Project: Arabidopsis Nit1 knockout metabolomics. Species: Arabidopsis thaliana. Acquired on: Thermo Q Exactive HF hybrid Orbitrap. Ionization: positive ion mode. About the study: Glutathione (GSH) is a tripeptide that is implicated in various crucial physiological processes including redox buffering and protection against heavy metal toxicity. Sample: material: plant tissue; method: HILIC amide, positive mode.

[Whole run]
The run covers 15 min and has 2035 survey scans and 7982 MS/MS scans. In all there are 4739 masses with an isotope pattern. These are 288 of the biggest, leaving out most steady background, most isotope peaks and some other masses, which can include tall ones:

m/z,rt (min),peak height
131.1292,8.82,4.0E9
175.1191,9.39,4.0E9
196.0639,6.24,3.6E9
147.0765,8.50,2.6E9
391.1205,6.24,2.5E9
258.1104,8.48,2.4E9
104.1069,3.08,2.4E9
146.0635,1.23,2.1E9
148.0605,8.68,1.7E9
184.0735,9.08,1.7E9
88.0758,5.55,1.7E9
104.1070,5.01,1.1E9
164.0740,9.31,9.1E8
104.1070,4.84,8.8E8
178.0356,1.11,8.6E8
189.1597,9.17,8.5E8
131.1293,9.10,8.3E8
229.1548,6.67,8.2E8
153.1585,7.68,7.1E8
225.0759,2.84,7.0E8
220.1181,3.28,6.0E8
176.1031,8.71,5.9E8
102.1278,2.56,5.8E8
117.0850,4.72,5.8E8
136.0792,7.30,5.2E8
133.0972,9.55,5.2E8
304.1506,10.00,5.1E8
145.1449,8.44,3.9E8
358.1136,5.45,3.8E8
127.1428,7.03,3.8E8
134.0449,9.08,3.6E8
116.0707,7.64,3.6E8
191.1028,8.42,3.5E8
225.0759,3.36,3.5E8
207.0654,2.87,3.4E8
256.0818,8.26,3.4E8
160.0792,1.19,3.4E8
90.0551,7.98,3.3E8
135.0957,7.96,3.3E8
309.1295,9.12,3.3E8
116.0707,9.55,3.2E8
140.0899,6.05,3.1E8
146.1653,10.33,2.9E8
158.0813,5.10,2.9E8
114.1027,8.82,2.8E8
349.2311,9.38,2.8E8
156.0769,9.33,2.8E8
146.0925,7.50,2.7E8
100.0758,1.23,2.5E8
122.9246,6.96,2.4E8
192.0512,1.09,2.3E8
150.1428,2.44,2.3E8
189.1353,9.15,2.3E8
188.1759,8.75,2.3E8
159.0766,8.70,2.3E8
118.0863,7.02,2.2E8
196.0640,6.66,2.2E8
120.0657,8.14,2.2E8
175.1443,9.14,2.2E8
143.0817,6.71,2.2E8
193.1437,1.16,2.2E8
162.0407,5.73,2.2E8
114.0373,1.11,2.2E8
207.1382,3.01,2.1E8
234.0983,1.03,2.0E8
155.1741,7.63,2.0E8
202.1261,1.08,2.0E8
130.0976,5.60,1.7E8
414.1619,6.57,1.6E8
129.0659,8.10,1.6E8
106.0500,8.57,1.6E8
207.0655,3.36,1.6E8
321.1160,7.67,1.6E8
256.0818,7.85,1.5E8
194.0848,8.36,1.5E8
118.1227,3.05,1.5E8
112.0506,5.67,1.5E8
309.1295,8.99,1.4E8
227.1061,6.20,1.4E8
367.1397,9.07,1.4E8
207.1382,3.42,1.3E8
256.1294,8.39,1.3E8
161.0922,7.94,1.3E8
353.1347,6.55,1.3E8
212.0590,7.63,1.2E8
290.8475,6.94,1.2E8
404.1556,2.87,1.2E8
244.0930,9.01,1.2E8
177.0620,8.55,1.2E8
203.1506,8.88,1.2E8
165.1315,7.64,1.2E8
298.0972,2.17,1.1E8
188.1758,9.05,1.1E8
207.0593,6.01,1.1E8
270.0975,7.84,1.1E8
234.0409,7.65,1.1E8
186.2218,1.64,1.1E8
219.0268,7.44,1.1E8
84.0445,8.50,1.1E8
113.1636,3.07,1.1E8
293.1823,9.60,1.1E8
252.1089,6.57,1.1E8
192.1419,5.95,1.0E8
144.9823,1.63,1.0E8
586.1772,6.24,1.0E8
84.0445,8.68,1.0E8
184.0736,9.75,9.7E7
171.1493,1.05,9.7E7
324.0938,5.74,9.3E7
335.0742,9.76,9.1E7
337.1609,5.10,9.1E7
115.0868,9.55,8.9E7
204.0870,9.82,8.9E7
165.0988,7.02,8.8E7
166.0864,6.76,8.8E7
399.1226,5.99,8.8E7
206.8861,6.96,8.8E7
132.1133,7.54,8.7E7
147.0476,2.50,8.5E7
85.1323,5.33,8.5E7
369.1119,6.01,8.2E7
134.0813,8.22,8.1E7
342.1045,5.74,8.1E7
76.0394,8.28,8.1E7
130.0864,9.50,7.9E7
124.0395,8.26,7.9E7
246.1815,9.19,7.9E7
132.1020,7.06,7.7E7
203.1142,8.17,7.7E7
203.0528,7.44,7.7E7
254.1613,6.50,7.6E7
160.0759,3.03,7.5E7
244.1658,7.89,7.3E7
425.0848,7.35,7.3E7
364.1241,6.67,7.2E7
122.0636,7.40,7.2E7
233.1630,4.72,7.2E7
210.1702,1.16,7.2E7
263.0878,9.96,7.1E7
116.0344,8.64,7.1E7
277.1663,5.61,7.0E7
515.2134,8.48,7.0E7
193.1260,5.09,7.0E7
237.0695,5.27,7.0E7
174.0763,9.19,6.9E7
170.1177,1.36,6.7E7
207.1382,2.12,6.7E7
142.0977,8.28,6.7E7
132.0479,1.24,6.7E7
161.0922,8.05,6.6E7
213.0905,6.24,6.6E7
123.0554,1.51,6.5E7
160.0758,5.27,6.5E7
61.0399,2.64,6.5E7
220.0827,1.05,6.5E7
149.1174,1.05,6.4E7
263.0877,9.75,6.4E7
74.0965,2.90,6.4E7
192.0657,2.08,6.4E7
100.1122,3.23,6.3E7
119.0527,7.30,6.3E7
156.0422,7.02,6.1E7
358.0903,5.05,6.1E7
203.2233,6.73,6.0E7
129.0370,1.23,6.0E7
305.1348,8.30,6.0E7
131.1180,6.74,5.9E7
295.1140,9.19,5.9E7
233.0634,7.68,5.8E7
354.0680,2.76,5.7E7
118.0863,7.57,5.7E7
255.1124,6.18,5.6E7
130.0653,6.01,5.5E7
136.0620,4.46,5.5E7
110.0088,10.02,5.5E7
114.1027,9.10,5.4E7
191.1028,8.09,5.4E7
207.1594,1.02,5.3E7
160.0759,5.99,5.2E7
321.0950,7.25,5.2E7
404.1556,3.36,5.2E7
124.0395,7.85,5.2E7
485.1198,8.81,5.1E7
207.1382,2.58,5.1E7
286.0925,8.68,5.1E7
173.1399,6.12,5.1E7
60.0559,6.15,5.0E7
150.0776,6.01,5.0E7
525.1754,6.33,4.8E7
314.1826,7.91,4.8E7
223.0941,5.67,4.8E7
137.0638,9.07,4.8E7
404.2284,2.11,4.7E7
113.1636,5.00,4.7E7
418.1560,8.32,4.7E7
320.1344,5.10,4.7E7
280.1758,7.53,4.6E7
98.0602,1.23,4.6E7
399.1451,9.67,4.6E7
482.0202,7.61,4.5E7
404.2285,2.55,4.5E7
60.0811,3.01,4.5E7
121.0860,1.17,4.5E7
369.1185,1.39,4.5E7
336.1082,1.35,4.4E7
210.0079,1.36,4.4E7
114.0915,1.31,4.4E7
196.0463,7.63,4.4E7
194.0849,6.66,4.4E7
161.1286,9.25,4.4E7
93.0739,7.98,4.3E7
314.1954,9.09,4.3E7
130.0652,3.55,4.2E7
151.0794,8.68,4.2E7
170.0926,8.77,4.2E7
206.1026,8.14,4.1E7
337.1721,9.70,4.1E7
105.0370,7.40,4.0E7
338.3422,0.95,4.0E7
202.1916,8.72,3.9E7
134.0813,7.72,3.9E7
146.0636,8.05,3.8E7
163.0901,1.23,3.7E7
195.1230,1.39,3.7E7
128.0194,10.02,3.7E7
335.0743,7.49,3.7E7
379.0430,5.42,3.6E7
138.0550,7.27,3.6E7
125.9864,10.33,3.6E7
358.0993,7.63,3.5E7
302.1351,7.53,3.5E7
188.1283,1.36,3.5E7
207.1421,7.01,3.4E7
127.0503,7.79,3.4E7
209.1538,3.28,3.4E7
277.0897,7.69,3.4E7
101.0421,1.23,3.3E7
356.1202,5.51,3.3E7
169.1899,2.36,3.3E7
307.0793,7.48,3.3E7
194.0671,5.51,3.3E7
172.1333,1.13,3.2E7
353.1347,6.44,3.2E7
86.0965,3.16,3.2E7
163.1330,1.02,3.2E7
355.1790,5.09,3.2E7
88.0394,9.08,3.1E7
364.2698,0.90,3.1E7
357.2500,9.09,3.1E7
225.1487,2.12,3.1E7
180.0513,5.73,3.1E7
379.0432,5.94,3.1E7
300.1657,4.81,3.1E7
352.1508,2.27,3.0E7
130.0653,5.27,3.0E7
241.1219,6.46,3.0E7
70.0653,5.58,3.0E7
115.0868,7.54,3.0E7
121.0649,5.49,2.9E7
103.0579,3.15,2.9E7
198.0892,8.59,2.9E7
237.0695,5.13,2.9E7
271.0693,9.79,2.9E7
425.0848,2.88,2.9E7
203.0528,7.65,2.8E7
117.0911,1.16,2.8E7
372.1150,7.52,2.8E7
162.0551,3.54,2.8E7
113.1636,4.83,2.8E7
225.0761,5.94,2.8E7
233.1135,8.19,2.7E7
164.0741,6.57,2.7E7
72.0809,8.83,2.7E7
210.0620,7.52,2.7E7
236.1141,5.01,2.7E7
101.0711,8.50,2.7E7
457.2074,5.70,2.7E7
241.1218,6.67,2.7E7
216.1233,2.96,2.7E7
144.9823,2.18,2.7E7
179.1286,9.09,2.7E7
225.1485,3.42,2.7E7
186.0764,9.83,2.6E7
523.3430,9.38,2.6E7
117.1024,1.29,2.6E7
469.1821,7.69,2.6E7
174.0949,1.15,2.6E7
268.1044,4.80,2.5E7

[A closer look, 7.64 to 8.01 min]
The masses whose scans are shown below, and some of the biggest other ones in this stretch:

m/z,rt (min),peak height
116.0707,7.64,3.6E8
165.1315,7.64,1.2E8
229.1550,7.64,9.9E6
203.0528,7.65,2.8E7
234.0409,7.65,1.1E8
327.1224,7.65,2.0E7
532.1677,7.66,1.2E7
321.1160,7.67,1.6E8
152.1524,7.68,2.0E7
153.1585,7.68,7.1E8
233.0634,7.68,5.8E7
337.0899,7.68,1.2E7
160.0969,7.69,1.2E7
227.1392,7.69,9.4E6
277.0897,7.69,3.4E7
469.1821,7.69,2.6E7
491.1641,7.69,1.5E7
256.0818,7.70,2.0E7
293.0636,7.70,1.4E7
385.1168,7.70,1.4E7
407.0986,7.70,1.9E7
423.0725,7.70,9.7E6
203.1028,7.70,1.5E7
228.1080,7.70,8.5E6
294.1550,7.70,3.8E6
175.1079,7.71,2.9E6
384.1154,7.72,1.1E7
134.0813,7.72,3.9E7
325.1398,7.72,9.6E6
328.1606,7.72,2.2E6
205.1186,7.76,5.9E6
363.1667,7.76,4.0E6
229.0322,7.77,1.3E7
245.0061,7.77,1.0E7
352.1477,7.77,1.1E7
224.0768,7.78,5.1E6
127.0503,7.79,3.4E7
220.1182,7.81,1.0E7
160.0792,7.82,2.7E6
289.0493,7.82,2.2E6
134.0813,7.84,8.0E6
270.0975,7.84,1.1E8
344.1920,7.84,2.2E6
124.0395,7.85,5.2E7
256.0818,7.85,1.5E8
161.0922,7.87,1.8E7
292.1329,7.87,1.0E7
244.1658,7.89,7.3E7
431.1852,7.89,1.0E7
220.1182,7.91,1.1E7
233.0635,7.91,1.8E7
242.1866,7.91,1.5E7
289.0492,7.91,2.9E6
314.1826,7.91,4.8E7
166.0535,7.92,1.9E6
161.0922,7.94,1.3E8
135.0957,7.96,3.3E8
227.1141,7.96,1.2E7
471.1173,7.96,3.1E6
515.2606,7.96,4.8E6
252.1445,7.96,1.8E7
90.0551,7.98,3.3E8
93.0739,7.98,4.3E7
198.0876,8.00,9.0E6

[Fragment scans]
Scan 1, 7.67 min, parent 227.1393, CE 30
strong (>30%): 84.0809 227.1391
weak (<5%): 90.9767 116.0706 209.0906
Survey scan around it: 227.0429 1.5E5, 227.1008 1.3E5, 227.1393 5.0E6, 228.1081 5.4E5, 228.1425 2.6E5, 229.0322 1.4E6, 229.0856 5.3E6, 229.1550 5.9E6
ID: Ion C11H19N2O3+, likely [M+H]+ of C11H18N2O3; structure open. Confidence 0.99.
Peak assignments:
227.1391 = C11H19N2O3+ (precursor)
84.0809 = C5H10N+
Structure candidates for C11H18N2O3 [M+H]+, most likely first:
1-(piperidine-2-carbonyl)pyrrolidine-2-carboxylic acid, O=C(O)C1CCCN1C(=O)C1CCCCN1 (39%)
none of these (61%)

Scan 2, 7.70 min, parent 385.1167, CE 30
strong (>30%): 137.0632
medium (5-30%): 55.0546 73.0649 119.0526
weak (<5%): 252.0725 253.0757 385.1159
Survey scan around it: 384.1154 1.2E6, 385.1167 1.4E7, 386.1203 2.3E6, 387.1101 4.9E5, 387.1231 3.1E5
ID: The ion is C14H25O10S+. This ion alone may not settle the call. Confidence 0.90.
Peak assignments:
385.1159 = C14H25O10S+ (precursor)
137.0632 = C5H13O2S+
119.0526 = C5H11OS+
73.0649 = C4H9O+
55.0546 = C4H7+

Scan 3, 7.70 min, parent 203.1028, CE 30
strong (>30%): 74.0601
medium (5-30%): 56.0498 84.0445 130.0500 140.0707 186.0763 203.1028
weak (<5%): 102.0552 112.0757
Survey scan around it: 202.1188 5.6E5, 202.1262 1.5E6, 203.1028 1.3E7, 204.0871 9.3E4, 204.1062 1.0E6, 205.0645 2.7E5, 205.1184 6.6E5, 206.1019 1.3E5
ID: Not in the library, but it fragments like Glutamylglycine (NC(CCC(=O)NCC(=O)O)C(=O)O) offset by -1.9793 = +CH2 -O. 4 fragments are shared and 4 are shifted. So [M+H]+ of C8H14N2O4. Treat the relationship as a lead only.
Peak assignments:
203.1028 = C8H15N2O4+ (precursor)
186.0763 = C8H12NO4+
140.0707 = C7H10NO2+
130.0500 = C5H8NO3+
112.0757 = C6H10NO+
102.0552 = C4H8NO2+
84.0445 = C4H6NO+
74.0601 = C3H8NO+
56.0498 = C3H6N+

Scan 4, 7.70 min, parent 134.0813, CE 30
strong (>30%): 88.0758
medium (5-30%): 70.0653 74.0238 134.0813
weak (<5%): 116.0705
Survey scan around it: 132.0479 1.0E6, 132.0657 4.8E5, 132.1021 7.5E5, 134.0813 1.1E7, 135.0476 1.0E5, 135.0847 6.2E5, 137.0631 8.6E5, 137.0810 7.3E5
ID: Ion C5H12NO3+, likely [M+H]+ of C5H11NO3; structure open. Confidence 1.00. Likely class: Carboxylic acids and derivatives.
Peak assignments:
134.0813 = C5H12NO3+ (precursor)
116.0705 = C5H10NO2+
88.0758 = C4H10NO+
74.0238 = C2H4NO2+
70.0653 = C4H8N+
Structure candidates for C5H11NO3 [M+H]+, most likely first:
2-amino-4-hydroxypentanoic acid, CC(O)CC(N)C(=O)O (14%)
CCC(O)C(N)C(=O)O (4%)
2-Amino-4-hydroxy-3-methylbutanoic acid, CC(CO)C(N)C(=O)O (4%)
NC(CCCO)C(=O)O (4%)
none of these (74%)

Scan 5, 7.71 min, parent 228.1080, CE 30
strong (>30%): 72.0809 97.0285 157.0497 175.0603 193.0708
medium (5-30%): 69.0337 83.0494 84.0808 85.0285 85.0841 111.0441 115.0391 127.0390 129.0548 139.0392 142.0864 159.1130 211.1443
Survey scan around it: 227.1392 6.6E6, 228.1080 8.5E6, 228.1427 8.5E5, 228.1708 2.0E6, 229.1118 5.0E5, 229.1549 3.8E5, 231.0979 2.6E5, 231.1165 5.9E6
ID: The ion is C7H18NO7+. Confidence 1.00.
Peak assignments:
193.0708 = C7H13O6+
175.0603 = C7H11O5+
157.0497 = C7H9O4+
139.0392 = C7H7O3+
129.0548 = C6H9O3+
127.0390 = C6H7O3+
115.0391 = C5H7O3+
111.0441 = C6H7O2+
97.0285 = C5H5O2+
85.0285 = C4H5O2+
83.0494 = C5H7O+
69.0337 = C4H5O+

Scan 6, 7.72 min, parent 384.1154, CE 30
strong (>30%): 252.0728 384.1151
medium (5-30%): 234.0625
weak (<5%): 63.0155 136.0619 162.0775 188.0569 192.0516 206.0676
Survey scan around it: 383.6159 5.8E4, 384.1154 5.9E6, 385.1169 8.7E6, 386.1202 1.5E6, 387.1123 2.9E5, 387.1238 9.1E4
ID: S-N6-succinyladenosine, C14H17N5O8, [M+H]+, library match (level 2). SMILES O=C(O)CC(Nc1ncnc2c1ncn2C1OC(CO)C(O)C1O)C(=O)O. Compound class: Purine nucleosides.
Peak assignments:
384.1151 = C14H18N5O8+ (precursor)
252.0728 = C9H10N5O4+ from *n1cnc2c(NC(CC(=O)O)C(=O)O)ncnc21
234.0625 = C9H8N5O3+
206.0676 = C8H8N5O2+
192.0516 = C7H6N5O2+
188.0569 = C8H6N5O+
162.0775 = C7H8N5+
136.0619 = C5H6N5+ protonated adenine

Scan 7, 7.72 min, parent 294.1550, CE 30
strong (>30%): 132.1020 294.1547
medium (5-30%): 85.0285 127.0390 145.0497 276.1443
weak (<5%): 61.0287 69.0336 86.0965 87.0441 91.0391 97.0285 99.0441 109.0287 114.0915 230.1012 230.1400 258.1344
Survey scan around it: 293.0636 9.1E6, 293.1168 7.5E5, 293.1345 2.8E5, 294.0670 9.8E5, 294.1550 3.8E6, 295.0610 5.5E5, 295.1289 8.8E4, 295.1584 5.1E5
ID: Ion C12H24NO7+, likely [M+H]+ of C12H23NO7; structure open. Confidence 0.96.
Peak assignments:
294.1547 = C12H24NO7+ (precursor)
276.1443 = C12H22NO6+
145.0497 = C6H9O4+
132.1020 = C6H14NO2+
127.0390 = C6H7O3+
114.0915 = C6H12NO+
97.0285 = C5H5O2+
85.0285 = C4H5O2+

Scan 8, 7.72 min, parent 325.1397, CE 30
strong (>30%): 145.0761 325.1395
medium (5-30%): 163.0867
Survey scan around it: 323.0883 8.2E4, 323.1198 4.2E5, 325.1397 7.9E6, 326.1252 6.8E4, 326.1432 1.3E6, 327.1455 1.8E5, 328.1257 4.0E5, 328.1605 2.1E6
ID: Ion C15H21N2O6+, likely [M+H]+ of C15H20N2O6; structure open. Confidence 0.98.
Peak assignments:
325.1395 = C15H21N2O6+ (precursor)
163.0867 = C9H11N2O+
145.0761 = C9H9N2+

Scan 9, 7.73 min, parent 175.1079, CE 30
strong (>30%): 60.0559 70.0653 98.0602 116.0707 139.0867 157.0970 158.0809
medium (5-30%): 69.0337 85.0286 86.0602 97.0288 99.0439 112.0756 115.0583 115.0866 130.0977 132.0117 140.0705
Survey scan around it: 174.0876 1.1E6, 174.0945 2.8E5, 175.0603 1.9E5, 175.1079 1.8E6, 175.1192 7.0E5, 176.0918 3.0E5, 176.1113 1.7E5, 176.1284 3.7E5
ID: Ion C7H15N2O3+, likely [M+H]+ of C7H14N2O3; structure open. Confidence 0.86. Likely class: Carboxylic acids and derivatives.
Peak assignments:
158.0809 = C7H12NO3+
157.0970 = C7H13N2O2+
140.0705 = C7H10NO2+
139.0867 = C7H11N2O+
116.0707 = C5H10NO2+
115.0866 = C5H11N2O+
112.0756 = C6H10NO+
99.0439 = C5H7O2+
98.0602 = C5H8NO+
97.0288 = C5H5O2+
86.0602 = C4H8NO+
85.0286 = C4H5O2+
70.0653 = C4H8N+
69.0337 = C4H5O+

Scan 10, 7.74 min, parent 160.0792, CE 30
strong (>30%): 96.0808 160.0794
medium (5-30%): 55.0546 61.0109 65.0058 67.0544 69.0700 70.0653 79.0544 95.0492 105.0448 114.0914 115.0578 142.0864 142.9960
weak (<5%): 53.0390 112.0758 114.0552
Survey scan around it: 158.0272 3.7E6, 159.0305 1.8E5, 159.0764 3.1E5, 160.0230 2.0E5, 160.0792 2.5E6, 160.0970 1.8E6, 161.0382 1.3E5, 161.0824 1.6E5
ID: Ion C7H14NOS+, likely [M+H]+ of C7H13NOS; structure open. Confidence 0.88.
Peak assignments:
160.0794 = C7H14NOS+ (precursor)
115.0578 = C6H11S+
114.0914 = C6H12NO+
96.0808 = C6H10N+
95.0492 = C6H7O+
79.0544 = C6H7+
70.0653 = C4H8N+
69.0700 = C5H9+
67.0544 = C5H7+
65.0058 = CH5OS+
61.0109 = C2H5S+
55.0546 = C4H7+
Structure candidates for C7H13NOS [M+H]+, most likely first:
6-methylsulfinylhexanenitrile, C[S+]([O-])CCCCCC#N (41%)
6-(methylthio)hexanenitrile oxide, CSCCCCCC#[N+][O-] (9%)
none of these (50%)

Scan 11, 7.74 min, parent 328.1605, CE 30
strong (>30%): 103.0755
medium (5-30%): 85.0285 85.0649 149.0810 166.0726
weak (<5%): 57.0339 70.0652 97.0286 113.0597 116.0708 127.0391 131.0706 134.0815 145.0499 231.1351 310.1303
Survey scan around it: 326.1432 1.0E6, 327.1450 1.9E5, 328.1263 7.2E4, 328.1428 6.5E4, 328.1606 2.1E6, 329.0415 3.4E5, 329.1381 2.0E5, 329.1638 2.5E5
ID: The ion is C12H26NO9+. Confidence 0.99.
Peak assignments:
149.0810 = C6H13O4+
103.0755 = C5H11O2+
85.0649 = C5H9O+
85.0285 = C4H5O2+

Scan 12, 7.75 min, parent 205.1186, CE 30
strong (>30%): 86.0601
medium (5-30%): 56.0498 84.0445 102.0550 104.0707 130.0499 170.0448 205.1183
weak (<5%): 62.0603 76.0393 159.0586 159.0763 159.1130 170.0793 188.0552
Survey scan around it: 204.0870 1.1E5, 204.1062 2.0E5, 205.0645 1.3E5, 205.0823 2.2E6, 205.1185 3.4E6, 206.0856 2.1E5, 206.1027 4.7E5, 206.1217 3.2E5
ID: Ion C8H17N2O4+, likely [M+H]+ of C8H16N2O4; structure open. Confidence 0.88. Likely class: Carboxylic acids and derivatives.
Peak assignments:
205.1183 = C8H17N2O4+ (precursor)
130.0499 = C5H8NO3+
104.0707 = C4H10NO2+
102.0550 = C4H8NO2+
86.0601 = C4H8NO+
84.0445 = C4H6NO+
56.0498 = C3H6N+

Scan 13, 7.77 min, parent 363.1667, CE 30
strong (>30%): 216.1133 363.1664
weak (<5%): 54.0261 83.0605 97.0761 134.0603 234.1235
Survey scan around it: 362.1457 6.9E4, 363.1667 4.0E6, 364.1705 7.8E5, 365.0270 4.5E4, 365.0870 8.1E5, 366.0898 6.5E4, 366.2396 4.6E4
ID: Ion C17H23N4O5+, likely [M+H]+ of C17H22N4O5; structure open. Confidence 0.81.
Peak assignments:
363.1664 = C17H23N4O5+ (precursor)
216.1133 = C12H14N3O+

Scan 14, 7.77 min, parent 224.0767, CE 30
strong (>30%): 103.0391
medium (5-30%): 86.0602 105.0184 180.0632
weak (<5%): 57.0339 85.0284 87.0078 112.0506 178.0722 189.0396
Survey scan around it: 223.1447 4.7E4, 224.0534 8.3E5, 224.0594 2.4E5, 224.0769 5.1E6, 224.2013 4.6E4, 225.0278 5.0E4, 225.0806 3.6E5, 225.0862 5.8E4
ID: The ion is C7H14NO7+. Confidence 0.99.
Peak assignments:
105.0184 = C3H5O4+
103.0391 = C4H7O3+
87.0078 = C3H3O3+

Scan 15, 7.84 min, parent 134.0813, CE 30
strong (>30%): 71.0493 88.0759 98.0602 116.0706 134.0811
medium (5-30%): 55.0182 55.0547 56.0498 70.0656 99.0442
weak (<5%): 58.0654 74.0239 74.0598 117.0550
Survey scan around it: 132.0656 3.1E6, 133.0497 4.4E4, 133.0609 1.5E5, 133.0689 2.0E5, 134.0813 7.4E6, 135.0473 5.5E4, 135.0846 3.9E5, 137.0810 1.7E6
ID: Ion C5H12NO3+, likely [M+H]+ of C5H11NO3; structure open. Confidence 0.99. Likely class: Carboxylic acids and derivatives.
Peak assignments:
134.0811 = C5H12NO3+ (precursor)
116.0706 = C5H10NO2+
99.0442 = C5H7O2+
98.0602 = C5H8NO+
88.0759 = C4H10NO+
74.0239 = C2H4NO2+
71.0493 = C4H7O+
70.0656 = C4H8N+
56.0498 = C3H6N+
55.0547 = C4H7+
55.0182 = C3H3O+
Structure candidates for C5H11NO3 [M+H]+, most likely first:
5-amino-4-hydroxypentanoic acid, NCC(O)CCC(=O)O (9%)
4-amino-5-hydroxypentanoic acid, NC(CO)CCC(=O)O (5%)
none of these (86%)

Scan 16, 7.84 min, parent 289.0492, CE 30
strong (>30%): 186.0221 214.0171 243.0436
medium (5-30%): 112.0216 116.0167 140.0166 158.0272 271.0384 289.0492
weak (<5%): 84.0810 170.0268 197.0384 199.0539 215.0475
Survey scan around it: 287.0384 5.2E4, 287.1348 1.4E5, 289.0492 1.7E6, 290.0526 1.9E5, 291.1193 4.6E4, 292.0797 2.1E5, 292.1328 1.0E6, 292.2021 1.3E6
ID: Ion C10H13N2O6S+, likely [M+H]+ of C10H12N2O6S; structure open. Confidence 0.91. Likely class: Carboxylic acids and derivatives.
Peak assignments:
289.0492 = C10H13N2O6S+ (precursor)
271.0384 = C10H11N2O5S+
243.0436 = C9H11N2O4S+
214.0171 = C8H8NO4S+
186.0221 = C7H8NO3S+
158.0272 = C6H8NO2S+
140.0166 = C6H6NOS+
116.0167 = C4H6NOS+
112.0216 = C5H6NS+

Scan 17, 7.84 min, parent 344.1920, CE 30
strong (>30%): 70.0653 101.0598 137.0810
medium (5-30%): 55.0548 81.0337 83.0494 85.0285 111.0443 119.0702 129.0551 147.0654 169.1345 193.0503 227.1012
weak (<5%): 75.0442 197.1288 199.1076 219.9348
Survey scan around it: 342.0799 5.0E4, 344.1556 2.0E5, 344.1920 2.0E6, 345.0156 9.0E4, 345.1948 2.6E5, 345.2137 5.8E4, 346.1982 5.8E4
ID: Candidate ion formulas, none certain: C13H30NO9+ 0.85. Assuming C13H30NO9+: fragment formulas: 147.0654 C6H11O4+, 137.0810 C5H13O4+, 129.0551 C6H9O3+, 119.0702 C5H11O3+, 111.0443 C6H7O2+, 101.0598 C5H9O2+, 85.0285 C4H5O2+, 83.0494 C5H7O+, 81.0337 C5H5O+, 75.0442 C3H7O2+, 55.0548 C4H7+.

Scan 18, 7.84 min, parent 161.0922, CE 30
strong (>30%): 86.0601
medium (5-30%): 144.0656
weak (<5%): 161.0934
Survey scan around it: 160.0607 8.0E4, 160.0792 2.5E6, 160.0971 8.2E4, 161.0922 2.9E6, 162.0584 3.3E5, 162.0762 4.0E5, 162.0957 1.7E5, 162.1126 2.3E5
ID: Ion C6H13N2O3+, likely [M+H]+ of C6H12N2O3; structure open. Confidence 0.99. Likely class: Carboxylic acids and derivatives.
Peak assignments:
161.0934 = C6H13N2O3+ (precursor)
144.0656 = C6H10NO3+
86.0601 = C4H8NO+

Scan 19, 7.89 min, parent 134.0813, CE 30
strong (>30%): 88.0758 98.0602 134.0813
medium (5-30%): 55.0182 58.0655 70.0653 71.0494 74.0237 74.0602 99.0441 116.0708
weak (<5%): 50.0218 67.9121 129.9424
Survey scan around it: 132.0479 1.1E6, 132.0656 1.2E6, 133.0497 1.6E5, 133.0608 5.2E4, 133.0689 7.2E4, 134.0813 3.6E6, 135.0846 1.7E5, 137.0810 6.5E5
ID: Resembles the [M+H]+ spectrum of 2-Amino-4-ethoxy-3-hydroxybutanoic acid (CCOCC(O)C(N)C(=O)O, m/z 164.0917); the precursor differs by -CH2O. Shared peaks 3, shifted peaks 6. Likely C5H11NO3, observed as [M+H]+. The formula is firmer than the structure.
Peak assignments:
134.0813 = C5H12NO3+ (precursor)
116.0708 = C5H10NO2+
99.0441 = C5H7O2+
98.0602 = C5H8NO+
88.0758 = C4H10NO+
74.0602 = C3H8NO+
74.0237 = C2H4NO2+
71.0494 = C4H7O+
70.0653 = C4H8N+
58.0655 = C3H8N+

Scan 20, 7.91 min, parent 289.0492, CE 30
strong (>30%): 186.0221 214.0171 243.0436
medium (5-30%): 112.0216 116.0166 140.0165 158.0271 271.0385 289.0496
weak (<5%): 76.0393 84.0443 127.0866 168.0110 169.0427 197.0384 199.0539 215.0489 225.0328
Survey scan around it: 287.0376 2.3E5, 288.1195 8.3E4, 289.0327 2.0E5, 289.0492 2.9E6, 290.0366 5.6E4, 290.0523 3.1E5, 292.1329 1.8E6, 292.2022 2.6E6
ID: Ion C10H13N2O6S+, likely [M+H]+ of C10H12N2O6S; structure open. Confidence 0.91. Likely class: Carboxylic acids and derivatives.
Peak assignments:
289.0496 = C10H13N2O6S+ (precursor)
271.0385 = C10H11N2O5S+
243.0436 = C9H11N2O4S+
215.0489 = C8H11N2O3S+
214.0171 = C8H8NO4S+
197.0384 = C8H9N2O2S+
186.0221 = C7H8NO3S+
158.0271 = C6H8NO2S+
140.0165 = C6H6NOS+
116.0166 = C4H6NOS+
112.0216 = C5H6NS+

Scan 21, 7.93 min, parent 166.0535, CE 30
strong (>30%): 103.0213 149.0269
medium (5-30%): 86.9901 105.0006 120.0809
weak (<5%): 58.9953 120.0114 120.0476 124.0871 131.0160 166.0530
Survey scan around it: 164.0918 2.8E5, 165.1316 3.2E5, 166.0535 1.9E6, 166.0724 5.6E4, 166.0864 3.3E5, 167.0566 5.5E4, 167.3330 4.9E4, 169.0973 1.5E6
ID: The ion is C5H12NO3S+. Confidence 1.00.
Peak assignments:
166.0530 = C5H12NO3S+ (precursor)
149.0269 = C5H9O3S+
105.0006 = C3H5O2S+
103.0213 = C4H7OS+
86.9901 = C3H3OS+

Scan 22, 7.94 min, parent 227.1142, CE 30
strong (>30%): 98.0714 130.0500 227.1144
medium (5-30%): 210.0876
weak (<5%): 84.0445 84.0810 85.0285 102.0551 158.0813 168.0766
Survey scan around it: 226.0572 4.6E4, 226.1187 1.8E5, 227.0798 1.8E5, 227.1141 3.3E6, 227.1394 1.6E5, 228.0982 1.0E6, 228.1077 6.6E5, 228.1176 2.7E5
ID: Ion C9H15N4O3+, likely [M+H]+ of C9H14N4O3; structure open. Confidence 0.93. Likely class: Carboxylic acids and derivatives.
Peak assignments:
227.1144 = C9H15N4O3+ (precursor)
210.0876 = C9H12N3O3+
130.0500 = C5H8NO3+
98.0714 = C4H8N3+
Structure candidates for C9H14N4O3 [M+H]+, most likely first:
Cn1nccc1NC(=O)CCC(N)C(=O)O (in silico) (17%)
none of these (83%)

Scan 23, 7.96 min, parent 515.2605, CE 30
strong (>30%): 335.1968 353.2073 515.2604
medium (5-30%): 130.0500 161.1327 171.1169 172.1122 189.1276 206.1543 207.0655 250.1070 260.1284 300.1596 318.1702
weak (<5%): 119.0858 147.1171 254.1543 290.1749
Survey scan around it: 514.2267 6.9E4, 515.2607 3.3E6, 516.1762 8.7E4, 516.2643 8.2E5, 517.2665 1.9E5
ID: Ion formula probably C24H39N2O10+. Confidence 0.59.
Peak assignments:
515.2604 = C24H39N2O10+ (precursor)
353.2073 = C18H29N2O5+
335.1968 = C18H27N2O4+
318.1702 = C18H24NO4+
290.1749 = C17H24NO3+
260.1284 = C15H18NO3+
254.1543 = C17H20NO+
250.1070 = C13H16NO4+
207.0655 = C11H11O4+
206.1543 = C13H20NO+
189.1276 = C13H17O+
172.1122 = C12H14N+
171.1169 = C13H15+
161.1327 = C12H17+
147.1171 = C11H15+
130.0500 = C5H8NO3+
119.0858 = C9H11+

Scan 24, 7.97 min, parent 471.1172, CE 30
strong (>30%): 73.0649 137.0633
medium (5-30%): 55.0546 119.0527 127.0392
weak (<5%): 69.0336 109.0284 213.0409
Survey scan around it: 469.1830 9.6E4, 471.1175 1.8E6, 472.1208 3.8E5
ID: Formula C17H26O13S ([M+H]+), rings plus double bonds: 5. No structure assigned.
Peak assignments:
137.0633 = C5H13O2S+
127.0392 = C6H7O3+
119.0527 = C5H11OS+
73.0649 = C4H9O+
55.0546 = C4H7+

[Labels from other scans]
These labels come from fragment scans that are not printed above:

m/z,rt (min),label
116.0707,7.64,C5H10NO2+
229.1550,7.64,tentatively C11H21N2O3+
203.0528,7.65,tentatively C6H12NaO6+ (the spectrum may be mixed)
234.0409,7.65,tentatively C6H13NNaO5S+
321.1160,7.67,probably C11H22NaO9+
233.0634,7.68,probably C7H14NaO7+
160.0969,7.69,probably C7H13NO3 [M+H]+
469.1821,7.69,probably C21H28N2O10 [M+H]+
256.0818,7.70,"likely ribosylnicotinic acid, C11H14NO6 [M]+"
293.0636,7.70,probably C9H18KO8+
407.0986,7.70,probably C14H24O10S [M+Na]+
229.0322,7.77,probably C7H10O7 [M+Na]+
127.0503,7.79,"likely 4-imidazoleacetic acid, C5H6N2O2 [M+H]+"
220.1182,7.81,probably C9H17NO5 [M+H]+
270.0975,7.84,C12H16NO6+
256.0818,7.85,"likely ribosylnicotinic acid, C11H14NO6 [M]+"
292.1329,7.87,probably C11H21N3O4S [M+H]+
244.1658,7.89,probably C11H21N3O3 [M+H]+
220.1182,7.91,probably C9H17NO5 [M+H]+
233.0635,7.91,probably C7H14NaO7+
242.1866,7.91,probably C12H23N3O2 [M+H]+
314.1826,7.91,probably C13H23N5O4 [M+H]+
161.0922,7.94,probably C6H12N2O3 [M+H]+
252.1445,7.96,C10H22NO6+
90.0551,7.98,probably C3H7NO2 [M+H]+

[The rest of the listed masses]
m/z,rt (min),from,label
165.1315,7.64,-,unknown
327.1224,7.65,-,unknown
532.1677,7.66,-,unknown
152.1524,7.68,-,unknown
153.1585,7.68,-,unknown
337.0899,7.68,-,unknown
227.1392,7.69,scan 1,probably C11H18N2O3 [M+H]+
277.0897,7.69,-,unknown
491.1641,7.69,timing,probably [M+Na]+ of the molecule that gives 469.1821 (C21H28N2O10)
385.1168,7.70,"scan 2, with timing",probably [M+H]+ of the molecule that gives 407.0986 (C14H24O10S)
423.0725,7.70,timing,probably [M+K]+ of the molecule that gives 407.0986 (C14H24O10S)
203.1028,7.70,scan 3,probably C8H14N2O4 [M+H]+
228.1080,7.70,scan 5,C7H18NO7+
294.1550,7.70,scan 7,probably C12H23NO7 [M+H]+
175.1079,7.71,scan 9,probably C7H14N2O3 [M+H]+
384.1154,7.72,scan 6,"putatively S-N6-succinyladenosine, C14H17N5O8 [M+H]+"
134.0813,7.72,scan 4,probably C5H11NO3 [M+H]+
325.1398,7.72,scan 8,probably C15H20N2O6 [M+H]+
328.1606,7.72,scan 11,C12H26NO9+
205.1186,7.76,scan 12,probably C8H16N2O4 [M+H]+
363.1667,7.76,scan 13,probably C17H22N4O5 [M+H]+
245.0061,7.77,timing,probably [M+K]+ of the molecule that gives 229.0322 (C7H10O7)
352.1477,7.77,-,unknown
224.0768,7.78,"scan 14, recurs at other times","C7H14NO7+ (perhaps background, or a peak's tail)"
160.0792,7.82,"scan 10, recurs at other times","probably C7H13NOS [M+H]+ (perhaps background, or a peak's tail)"
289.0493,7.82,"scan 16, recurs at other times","probably C10H12N2O6S [M+H]+ (perhaps background, or a peak's tail)"
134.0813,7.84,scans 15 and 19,probably C5H11NO3 [M+H]+
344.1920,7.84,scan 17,unknown
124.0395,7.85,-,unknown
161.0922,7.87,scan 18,probably C6H12N2O3 [M+H]+
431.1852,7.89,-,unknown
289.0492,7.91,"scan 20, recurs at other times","probably C10H12N2O6S [M+H]+ (perhaps background, or a peak's tail)"
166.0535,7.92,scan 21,C5H12NO3S+
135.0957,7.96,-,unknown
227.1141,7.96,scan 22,probably C9H14N4O3 [M+H]+
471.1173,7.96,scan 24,probably C17H26O13S [M+H]+
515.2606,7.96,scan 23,tentatively C24H39N2O10+
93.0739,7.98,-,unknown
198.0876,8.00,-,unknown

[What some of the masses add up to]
- At 7.69 min, 2 masses probably come from one molecule, C21H28N2O10: 469.1821 [M+H]+ and 491.1641 [M+Na]+.
- At 7.70 min, 3 masses probably come from one molecule, C14H24O10S: 407.0986 [M+Na]+, 385.1168 [M+H]+ and 423.0725 [M+K]+.
- At 7.77 min, 2 masses probably come from one molecule, C7H10O7: 229.0322 [M+Na]+ and 245.0061 [M+K]+.